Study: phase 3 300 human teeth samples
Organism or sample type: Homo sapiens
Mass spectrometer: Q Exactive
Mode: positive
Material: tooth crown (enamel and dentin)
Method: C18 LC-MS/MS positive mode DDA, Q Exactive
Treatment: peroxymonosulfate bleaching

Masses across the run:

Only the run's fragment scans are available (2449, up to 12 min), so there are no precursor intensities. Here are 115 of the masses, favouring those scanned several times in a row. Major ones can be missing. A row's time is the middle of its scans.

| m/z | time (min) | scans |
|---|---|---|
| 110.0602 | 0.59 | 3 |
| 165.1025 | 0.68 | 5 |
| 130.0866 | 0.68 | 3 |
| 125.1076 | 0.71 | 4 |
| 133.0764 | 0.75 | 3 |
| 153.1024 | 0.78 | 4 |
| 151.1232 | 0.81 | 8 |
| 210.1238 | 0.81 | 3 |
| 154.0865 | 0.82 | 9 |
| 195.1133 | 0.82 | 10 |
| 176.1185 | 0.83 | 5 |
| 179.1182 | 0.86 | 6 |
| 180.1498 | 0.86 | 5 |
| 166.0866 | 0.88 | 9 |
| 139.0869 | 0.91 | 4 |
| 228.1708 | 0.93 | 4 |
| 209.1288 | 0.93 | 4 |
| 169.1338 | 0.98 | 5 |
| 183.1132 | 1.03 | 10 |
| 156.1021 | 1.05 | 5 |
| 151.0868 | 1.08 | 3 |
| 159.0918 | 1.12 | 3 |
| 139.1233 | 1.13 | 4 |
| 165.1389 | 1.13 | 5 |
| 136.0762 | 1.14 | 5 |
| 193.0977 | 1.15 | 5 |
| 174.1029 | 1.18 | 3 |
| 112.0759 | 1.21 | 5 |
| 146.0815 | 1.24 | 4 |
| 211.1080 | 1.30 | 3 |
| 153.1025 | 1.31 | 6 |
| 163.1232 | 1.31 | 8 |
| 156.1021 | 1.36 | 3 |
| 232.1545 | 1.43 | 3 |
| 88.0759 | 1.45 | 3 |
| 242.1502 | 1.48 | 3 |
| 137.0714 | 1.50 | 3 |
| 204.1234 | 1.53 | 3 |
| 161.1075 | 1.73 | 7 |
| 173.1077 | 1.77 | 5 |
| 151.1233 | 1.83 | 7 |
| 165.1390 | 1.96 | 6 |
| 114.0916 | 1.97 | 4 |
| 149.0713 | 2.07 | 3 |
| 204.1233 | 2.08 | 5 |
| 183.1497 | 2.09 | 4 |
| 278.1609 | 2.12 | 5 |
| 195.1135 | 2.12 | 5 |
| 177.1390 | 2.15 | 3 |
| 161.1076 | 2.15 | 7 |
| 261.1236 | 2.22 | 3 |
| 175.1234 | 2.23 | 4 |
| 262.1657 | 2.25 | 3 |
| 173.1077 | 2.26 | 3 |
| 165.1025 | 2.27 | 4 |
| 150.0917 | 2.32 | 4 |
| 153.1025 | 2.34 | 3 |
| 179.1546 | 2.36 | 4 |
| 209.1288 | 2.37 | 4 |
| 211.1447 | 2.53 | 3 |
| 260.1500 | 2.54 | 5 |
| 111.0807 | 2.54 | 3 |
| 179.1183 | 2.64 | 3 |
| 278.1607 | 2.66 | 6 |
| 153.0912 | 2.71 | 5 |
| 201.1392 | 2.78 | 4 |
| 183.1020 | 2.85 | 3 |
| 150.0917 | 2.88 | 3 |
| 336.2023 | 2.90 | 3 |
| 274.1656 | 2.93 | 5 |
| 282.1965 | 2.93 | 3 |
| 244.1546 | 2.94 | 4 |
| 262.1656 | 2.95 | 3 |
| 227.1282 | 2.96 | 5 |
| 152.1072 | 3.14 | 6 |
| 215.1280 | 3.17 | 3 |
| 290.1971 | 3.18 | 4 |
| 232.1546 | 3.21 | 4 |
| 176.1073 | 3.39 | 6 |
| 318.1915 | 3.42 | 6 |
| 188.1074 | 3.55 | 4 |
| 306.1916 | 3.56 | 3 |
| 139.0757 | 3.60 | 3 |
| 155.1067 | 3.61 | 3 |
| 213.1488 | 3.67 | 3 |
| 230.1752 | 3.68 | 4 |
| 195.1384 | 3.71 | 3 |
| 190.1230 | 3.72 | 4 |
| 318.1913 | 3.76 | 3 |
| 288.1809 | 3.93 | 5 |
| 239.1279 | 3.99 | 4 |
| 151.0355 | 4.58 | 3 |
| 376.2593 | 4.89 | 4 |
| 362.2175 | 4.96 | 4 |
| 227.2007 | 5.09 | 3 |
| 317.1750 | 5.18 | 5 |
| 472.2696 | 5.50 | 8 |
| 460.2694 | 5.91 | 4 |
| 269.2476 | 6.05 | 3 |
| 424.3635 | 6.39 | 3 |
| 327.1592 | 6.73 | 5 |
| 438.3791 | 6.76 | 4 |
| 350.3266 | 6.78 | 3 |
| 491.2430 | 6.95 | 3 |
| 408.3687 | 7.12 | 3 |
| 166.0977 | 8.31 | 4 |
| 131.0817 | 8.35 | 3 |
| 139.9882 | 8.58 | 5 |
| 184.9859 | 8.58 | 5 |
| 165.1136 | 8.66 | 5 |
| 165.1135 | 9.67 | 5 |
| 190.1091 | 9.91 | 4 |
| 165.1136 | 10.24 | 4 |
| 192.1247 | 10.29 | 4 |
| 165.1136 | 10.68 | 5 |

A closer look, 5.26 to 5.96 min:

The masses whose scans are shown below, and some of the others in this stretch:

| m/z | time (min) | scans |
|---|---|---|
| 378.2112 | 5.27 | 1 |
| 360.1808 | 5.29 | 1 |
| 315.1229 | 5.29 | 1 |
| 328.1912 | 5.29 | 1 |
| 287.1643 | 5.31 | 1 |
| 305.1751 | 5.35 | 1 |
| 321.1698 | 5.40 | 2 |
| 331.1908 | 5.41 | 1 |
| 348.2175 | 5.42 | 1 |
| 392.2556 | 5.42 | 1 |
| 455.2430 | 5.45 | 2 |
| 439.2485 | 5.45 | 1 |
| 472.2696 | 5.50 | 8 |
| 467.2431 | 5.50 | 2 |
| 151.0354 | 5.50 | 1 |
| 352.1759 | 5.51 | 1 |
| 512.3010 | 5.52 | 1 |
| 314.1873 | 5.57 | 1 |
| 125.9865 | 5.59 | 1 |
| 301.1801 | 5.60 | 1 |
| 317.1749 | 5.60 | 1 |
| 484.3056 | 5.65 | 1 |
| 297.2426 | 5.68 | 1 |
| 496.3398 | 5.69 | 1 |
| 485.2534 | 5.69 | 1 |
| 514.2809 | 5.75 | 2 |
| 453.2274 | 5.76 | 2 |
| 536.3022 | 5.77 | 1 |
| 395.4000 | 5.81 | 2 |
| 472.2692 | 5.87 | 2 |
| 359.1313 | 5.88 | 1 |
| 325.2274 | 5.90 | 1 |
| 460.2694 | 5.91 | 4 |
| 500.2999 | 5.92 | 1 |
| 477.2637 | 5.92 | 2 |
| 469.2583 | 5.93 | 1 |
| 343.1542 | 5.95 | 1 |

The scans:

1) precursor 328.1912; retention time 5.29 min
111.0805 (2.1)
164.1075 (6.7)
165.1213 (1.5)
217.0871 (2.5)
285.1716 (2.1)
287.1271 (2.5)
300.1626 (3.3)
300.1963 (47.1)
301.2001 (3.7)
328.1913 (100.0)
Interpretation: The ion is C20H26NO3+.

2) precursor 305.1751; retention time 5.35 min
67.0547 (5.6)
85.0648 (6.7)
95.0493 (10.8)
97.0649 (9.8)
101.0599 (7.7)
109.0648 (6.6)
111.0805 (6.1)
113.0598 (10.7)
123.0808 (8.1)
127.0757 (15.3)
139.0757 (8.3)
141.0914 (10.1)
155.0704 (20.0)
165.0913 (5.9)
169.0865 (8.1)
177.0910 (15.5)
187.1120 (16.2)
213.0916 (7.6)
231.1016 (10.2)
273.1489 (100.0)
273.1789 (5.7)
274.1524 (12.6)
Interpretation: Losses from the precursor: CH4O to 273.1489. Likely formula C18H24O4 ([M+H]+, ion C18H25O4+).

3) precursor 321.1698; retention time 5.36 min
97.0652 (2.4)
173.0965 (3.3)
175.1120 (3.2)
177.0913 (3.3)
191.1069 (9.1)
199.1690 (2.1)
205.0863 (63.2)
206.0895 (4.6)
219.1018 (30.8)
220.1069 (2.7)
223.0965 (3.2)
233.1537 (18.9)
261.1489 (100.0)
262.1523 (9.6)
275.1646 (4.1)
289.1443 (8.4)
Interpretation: Likely formula C18H24O5 ([M+H]+, ion C18H25O5+).

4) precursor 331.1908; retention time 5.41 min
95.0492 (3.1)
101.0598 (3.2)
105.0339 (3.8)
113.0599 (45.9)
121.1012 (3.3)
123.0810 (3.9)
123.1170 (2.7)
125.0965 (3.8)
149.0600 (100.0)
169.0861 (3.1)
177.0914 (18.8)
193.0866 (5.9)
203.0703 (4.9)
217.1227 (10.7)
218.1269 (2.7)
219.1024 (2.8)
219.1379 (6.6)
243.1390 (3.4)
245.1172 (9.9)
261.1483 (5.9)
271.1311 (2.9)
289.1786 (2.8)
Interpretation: The ion is C20H27O4+.

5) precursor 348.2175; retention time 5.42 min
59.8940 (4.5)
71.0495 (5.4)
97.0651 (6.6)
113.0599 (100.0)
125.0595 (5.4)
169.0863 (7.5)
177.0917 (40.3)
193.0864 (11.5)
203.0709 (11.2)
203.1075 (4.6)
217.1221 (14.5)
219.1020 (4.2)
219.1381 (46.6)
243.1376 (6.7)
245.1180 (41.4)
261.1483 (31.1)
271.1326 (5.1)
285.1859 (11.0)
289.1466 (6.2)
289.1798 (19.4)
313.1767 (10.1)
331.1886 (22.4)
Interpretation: Likely formula C20H26O4 ([M+NH4]+, ion C20H30NO4+).

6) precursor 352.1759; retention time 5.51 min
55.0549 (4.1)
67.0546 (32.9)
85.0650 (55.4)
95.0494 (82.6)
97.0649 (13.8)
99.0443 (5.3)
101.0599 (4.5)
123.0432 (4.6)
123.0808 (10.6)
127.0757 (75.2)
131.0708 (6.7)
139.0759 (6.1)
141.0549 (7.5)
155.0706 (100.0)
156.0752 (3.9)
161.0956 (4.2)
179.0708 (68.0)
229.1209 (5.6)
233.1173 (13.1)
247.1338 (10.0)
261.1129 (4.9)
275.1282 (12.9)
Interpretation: Likely formula C18H22O6 ([M+NH4]+, ion C18H26NO6+).

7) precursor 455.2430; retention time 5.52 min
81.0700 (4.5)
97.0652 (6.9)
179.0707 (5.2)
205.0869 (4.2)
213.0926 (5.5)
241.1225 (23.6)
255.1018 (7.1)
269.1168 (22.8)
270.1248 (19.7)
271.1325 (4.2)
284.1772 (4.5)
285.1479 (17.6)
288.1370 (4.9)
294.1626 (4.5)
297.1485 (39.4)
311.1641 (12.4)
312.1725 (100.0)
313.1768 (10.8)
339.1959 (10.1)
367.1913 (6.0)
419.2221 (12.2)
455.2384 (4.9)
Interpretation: Losses from the precursor: 2 H2O to 419.2221. Best ion formula, uncertain: C27H35O6+.

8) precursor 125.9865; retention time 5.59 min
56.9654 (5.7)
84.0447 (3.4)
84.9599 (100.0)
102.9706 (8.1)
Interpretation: Likely calcium adduct ion: CaC3H4NO2+.

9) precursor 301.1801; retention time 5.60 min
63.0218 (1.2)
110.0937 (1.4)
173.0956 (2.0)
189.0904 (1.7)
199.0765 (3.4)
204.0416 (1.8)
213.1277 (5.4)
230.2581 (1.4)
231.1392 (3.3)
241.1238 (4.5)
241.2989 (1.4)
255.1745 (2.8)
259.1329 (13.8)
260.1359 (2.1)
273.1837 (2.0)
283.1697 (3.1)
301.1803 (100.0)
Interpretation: Losses from the precursor: H2O to 283.1697, C3H6 to 259.1329, CH2O2 to 255.1745. Likely formula C19H24O3 ([M+H]+, ion C19H25O3+).
Structure candidates for C19H24O3 [M+H]+, most likely first: Sageone, CC(C)c1cc2c(c(O)c1O)C1=C(CC2)C(C)(C)CCC1=O (27%); CC1CCCC2(C)C1=C(O)C(=O)c1cc(C(C)C)c(O)cc12 (12%); not listed (61%)

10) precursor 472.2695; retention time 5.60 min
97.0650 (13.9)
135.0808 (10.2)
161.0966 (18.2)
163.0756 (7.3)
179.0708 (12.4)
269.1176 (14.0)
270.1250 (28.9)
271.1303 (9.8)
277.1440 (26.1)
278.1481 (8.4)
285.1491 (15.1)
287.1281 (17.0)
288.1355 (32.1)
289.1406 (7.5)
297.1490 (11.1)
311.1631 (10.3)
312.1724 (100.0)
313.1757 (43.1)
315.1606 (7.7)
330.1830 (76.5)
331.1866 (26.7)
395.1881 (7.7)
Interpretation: Best ion formula, uncertain: C27H38NO6+.

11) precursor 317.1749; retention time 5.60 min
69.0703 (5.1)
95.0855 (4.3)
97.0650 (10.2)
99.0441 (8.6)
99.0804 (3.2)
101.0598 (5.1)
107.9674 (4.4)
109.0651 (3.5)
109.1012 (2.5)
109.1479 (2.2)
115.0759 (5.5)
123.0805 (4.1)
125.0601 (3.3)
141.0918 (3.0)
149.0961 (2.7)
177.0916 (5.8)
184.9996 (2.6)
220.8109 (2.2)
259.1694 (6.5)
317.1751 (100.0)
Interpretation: Best ion formula, uncertain: C19H25O4+.
Structure candidates for C19H24O4 [M+H]+, most likely first: CC12CCC(=O)C=C1C(=O)CC1C2CCC2(C)C(=O)CCC12O (19%); not listed (81%)

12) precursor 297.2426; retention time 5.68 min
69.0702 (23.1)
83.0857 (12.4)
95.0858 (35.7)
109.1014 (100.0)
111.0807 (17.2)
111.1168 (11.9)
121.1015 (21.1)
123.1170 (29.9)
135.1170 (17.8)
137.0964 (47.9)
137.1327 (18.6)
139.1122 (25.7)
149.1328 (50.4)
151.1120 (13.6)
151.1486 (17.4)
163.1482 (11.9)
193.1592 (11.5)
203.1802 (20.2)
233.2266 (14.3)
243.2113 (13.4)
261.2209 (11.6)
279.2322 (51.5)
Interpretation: The ion is C18H33O3+.

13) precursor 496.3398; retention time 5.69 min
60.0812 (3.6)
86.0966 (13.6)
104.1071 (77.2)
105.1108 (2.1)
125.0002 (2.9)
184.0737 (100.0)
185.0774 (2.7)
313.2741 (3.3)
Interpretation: Level 3: LPC 16:0 | C24H50NO7P | [M+H]+.

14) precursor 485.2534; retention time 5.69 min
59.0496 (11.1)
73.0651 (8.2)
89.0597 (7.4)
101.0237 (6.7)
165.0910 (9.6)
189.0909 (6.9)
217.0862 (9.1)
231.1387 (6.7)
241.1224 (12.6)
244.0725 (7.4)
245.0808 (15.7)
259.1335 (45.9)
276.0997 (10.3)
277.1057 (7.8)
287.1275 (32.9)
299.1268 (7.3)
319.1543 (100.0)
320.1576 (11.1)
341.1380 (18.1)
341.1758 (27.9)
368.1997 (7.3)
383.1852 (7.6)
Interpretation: Best ion formula, uncertain: C28H37O7+.

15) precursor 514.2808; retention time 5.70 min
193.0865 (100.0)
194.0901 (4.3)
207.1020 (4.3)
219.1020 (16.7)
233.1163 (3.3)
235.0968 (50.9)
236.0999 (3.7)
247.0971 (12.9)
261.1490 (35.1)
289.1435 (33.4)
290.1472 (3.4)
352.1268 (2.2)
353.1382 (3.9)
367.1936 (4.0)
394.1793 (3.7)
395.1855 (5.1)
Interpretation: Best ion formula, uncertain: C29H40NO7+.

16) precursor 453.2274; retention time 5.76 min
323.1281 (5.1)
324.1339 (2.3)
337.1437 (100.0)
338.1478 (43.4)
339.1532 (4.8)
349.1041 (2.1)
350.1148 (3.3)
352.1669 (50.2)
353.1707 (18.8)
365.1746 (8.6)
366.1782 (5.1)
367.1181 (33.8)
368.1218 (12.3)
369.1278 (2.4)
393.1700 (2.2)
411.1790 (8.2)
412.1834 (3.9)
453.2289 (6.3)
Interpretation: Likely formula C27H32O6 ([M+H]+, ion C27H33O6+).

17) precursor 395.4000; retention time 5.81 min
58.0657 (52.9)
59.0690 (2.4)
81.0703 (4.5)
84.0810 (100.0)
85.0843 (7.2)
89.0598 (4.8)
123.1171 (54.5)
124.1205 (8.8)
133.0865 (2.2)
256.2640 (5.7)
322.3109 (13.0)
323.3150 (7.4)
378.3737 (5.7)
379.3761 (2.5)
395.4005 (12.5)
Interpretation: [M+H]+ of C25H50N2O; probably N-(2,2,6,6-tetramethylpiperidin-4-yl)hexadecanamide, CCCCCCCCCCCCCCCC(=O)NC1CC(C)(C)NC(C)(C)C1 or a near isomer.

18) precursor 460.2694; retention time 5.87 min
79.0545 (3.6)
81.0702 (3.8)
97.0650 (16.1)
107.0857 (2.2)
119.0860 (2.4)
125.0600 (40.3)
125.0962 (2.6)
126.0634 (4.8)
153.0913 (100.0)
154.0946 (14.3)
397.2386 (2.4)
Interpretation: Low-mass fragments fit 125.0600 C7H9O2+, 97.0650 C6H9O+. Candidate ion formulas, none certain: C26H38NO6+ 0.77. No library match.

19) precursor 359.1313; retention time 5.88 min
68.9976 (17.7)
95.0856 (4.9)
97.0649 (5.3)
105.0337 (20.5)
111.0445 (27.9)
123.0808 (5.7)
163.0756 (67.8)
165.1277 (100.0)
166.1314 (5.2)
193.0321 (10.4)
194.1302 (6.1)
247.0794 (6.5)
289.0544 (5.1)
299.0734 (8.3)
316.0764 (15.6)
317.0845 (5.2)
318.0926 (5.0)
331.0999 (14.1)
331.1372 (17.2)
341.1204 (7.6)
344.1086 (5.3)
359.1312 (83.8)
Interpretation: Losses from the precursor: CO to 331.1372, C2H4 to 331.0999. Best ion formula, uncertain: C20H23O4S+.

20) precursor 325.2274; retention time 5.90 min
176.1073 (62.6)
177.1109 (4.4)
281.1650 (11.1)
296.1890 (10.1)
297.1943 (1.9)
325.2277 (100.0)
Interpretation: The ion is C21H29N2O+.

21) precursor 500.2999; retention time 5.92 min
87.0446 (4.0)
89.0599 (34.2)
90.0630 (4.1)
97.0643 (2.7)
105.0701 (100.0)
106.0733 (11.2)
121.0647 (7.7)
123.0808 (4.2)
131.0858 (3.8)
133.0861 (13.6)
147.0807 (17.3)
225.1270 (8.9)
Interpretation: Low-mass fragments fit 133.0861 C6H13O3+, 121.0647 C8H9O+, 105.0701 C8H9+, 89.0599 C4H9O2+. Candidate ion formulas, none certain: C29H42NO6+ 0.24; C22H47NO9P+ 0.12. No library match.

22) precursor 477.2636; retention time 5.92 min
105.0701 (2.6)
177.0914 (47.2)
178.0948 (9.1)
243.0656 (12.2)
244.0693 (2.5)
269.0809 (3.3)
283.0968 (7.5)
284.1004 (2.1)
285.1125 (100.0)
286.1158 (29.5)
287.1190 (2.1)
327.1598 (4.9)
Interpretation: Best ion formula, uncertain: C30H37O5+.

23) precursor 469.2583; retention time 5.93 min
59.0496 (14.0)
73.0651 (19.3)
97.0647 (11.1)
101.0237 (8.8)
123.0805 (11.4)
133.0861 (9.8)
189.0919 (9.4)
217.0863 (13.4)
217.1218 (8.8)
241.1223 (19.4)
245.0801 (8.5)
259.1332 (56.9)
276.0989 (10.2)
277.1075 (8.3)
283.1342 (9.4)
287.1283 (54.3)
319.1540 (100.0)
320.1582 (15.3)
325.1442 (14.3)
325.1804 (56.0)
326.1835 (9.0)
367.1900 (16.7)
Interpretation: Best ion formula, uncertain: C28H37O6+.

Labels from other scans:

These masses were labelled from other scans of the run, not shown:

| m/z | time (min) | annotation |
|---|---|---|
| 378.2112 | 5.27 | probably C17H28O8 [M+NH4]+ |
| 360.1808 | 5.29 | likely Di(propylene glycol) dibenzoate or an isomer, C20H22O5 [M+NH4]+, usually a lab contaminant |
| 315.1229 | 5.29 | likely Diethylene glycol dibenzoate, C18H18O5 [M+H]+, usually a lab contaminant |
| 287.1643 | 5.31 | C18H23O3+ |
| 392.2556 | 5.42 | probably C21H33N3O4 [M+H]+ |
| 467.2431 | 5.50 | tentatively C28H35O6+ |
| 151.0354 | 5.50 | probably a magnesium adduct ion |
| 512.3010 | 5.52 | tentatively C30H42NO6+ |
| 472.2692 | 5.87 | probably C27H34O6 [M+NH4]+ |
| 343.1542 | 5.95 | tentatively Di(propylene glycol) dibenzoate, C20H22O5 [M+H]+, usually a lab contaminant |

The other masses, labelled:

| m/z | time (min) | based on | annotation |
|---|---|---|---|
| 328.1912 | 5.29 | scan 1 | C20H26NO3+ |
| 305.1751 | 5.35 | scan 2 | probably C18H24O4 [M+H]+ |
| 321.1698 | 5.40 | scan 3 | probably C18H24O5 [M+H]+ |
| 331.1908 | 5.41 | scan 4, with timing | probably [M+H]+ of the molecule that gives 348.2175 (C20H26O4) |
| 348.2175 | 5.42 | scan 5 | probably C20H26O4 [M+NH4]+ |
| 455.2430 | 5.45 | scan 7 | tentatively C27H35O6+ |
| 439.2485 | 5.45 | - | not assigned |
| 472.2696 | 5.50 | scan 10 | tentatively C27H38NO6+ |
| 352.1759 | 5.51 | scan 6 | probably C18H22O6 [M+NH4]+ |
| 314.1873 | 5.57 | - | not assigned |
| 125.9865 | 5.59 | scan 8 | probably a calcium adduct ion |
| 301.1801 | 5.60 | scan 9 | probably C19H24O3 [M+H]+ |
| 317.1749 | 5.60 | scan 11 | tentatively C19H25O4+ |
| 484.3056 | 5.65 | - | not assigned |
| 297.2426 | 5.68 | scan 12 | C18H33O3+ |
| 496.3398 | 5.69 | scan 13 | LPC 16:0, C24H50NO7P [M+H]+ |
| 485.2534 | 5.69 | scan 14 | tentatively C28H37O7+ |
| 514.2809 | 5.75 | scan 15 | tentatively C29H40NO7+ |
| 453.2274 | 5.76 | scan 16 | probably C27H32O6 [M+H]+ |
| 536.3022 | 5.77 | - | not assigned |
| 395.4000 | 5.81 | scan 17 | likely N-(2,2,6,6-tetramethylpiperidin-4-yl)hexadecanamide or an isomer, C25H50N2O [M+H]+, usually a lab contaminant |
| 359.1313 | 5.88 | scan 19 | tentatively C20H23O4S+ |
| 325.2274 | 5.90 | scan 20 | C21H29N2O+ |
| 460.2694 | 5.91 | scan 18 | not assigned |
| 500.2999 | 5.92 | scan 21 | not assigned |
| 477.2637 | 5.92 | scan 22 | tentatively C30H37O5+ |
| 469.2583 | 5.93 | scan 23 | tentatively C28H37O6+ |

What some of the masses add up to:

- At 5.42 min, 2 masses probably come from one molecule, C20H26O4: 348.2175 [M+NH4]+ and 331.1908 [M+H]+.